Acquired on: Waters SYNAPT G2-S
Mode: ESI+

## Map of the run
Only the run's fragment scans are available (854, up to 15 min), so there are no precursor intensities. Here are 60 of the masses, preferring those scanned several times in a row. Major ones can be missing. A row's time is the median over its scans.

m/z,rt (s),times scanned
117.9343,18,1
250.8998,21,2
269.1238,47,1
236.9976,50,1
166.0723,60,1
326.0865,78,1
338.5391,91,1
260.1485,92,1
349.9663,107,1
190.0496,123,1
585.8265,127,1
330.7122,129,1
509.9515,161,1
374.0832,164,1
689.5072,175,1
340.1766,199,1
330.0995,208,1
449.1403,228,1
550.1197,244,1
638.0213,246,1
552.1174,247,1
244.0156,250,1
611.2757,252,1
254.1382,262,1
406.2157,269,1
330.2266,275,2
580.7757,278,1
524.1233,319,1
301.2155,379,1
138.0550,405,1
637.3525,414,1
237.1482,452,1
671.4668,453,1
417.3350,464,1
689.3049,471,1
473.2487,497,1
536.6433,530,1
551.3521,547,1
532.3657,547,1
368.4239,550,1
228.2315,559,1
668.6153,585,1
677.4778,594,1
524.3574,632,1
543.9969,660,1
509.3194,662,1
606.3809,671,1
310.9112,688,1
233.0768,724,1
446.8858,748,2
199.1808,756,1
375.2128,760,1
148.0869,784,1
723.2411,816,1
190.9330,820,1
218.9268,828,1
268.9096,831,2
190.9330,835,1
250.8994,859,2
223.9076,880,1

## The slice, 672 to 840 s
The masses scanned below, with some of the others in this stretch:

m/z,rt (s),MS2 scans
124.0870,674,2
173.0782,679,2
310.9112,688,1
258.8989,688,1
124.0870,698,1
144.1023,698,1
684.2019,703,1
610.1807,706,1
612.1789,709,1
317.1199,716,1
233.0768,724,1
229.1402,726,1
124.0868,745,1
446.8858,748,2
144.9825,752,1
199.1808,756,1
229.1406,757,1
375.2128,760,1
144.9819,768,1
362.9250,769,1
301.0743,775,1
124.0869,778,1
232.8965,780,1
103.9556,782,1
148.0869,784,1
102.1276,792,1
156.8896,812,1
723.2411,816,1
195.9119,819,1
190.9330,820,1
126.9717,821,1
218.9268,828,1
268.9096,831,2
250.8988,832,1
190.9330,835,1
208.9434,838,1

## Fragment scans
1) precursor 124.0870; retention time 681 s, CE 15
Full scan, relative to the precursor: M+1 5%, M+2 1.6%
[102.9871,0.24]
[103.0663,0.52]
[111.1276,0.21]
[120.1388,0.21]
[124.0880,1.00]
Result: Best ion formula, uncertain: C6H10N3+. This scan alone may not settle the call.

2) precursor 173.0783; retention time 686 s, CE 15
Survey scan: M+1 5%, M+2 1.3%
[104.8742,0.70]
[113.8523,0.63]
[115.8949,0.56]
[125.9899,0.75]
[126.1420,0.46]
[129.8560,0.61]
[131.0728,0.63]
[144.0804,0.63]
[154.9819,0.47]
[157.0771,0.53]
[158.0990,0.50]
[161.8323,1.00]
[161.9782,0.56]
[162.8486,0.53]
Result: No confident match or formula.

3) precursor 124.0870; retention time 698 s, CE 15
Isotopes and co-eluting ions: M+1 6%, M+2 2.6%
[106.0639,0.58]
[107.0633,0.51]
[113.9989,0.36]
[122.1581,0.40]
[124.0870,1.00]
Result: Best ion formula, uncertain: C6H10N3+. This scan alone may not settle the call.

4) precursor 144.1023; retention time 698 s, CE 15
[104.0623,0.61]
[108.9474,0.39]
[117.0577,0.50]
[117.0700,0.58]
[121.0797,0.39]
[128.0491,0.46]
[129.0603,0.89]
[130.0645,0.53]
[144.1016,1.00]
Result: Best ion formula, uncertain: C7H14NO2+. Some main peaks are unassigned, so the spectrum may be mixed. The spectrum may be mixed.

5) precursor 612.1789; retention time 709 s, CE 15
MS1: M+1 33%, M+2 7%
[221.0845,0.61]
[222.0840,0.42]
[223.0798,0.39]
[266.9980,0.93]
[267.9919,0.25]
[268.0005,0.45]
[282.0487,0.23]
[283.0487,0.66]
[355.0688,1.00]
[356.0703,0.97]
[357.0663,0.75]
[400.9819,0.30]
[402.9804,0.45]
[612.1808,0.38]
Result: Reads as siloxane background ion. This scan alone may not settle the call. Confidence 0.93.

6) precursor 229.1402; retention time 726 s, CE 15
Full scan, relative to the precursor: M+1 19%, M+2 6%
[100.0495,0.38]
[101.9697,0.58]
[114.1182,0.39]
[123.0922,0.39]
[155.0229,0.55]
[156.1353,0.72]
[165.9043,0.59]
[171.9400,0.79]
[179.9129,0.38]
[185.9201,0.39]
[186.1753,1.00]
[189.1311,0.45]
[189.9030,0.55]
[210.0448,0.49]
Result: Small ions: 100.0495 C3H6N3O+.

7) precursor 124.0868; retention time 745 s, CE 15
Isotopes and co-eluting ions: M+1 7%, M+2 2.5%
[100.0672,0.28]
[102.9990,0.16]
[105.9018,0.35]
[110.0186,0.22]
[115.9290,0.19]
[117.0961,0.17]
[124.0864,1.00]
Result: Best ion formula, uncertain: C6H10N3+. This scan alone may not settle the call.

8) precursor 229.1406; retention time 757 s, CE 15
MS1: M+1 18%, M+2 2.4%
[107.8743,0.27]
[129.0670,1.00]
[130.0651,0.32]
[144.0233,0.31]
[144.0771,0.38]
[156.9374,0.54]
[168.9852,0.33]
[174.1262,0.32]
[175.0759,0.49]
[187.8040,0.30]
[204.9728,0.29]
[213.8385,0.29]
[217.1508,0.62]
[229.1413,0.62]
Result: No confident match or formula.

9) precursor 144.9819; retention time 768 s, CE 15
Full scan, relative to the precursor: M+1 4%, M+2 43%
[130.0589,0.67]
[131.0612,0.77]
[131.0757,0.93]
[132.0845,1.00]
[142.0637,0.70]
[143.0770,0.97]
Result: Best ion formula, uncertain: C5H2N2NaS+. This scan alone may not settle the call. Some main peaks are unassigned, so the spectrum may be mixed.

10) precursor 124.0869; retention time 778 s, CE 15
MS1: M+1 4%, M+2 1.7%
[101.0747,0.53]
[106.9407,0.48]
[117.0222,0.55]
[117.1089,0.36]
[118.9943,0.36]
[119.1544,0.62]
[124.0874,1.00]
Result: The ion is C6H10N3+. This scan alone may not settle the call. Some main peaks are unassigned, so the spectrum may be mixed.

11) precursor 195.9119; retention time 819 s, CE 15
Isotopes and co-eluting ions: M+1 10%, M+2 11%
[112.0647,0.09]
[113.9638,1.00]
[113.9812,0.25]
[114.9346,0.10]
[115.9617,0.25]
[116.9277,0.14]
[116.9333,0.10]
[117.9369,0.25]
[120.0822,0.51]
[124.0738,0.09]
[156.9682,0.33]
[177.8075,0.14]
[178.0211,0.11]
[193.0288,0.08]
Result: Reads as inorganic or metal-containing ion. This scan alone may not settle the call. Confidence 0.78.

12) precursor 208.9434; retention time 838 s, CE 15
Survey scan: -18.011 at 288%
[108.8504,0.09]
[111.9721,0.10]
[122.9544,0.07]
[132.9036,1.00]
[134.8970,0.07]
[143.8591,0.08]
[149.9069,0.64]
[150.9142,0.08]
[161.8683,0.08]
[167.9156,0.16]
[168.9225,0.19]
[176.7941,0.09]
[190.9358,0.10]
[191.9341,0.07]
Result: Reads as inorganic or metal-containing ion. This scan alone may not settle the call. Confidence 0.78.

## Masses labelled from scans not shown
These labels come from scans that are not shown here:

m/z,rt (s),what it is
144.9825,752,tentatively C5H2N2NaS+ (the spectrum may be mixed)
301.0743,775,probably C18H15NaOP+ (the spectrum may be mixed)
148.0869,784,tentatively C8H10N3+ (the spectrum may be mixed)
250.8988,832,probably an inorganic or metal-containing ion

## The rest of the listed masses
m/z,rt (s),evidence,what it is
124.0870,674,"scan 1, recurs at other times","tentatively C6H10N3+ (perhaps background, or a peak's tail)"
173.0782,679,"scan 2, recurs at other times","unassigned (perhaps background, or a peak's tail)"
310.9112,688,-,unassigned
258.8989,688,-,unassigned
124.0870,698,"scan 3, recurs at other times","tentatively C6H10N3+ (perhaps background, or a peak's tail)"
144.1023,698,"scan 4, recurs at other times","tentatively C7H14NO2+ (the spectrum may be mixed) (perhaps background, or a peak's tail)"
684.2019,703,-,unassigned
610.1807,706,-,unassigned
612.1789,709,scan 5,probably a siloxane background ion
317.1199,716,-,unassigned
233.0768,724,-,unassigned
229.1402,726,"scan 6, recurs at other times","unassigned (perhaps background, or a peak's tail)"
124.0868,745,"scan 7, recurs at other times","tentatively C6H10N3+ (perhaps background, or a peak's tail)"
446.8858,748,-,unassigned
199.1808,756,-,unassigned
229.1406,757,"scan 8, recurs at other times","unassigned (perhaps background, or a peak's tail)"
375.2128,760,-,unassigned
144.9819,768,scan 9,tentatively C5H2N2NaS+ (the spectrum may be mixed)
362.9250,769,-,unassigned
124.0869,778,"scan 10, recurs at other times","probably C6H10N3+ (the spectrum may be mixed) (perhaps background, or a peak's tail)"
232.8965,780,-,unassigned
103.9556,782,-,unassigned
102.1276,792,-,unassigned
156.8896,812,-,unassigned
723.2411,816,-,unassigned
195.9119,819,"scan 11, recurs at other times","probably an inorganic or metal-containing ion (perhaps background, or a peak's tail)"
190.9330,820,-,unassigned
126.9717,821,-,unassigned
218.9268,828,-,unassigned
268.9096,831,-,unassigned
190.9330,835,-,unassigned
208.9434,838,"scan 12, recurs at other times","probably an inorganic or metal-containing ion (perhaps background, or a peak's tail)"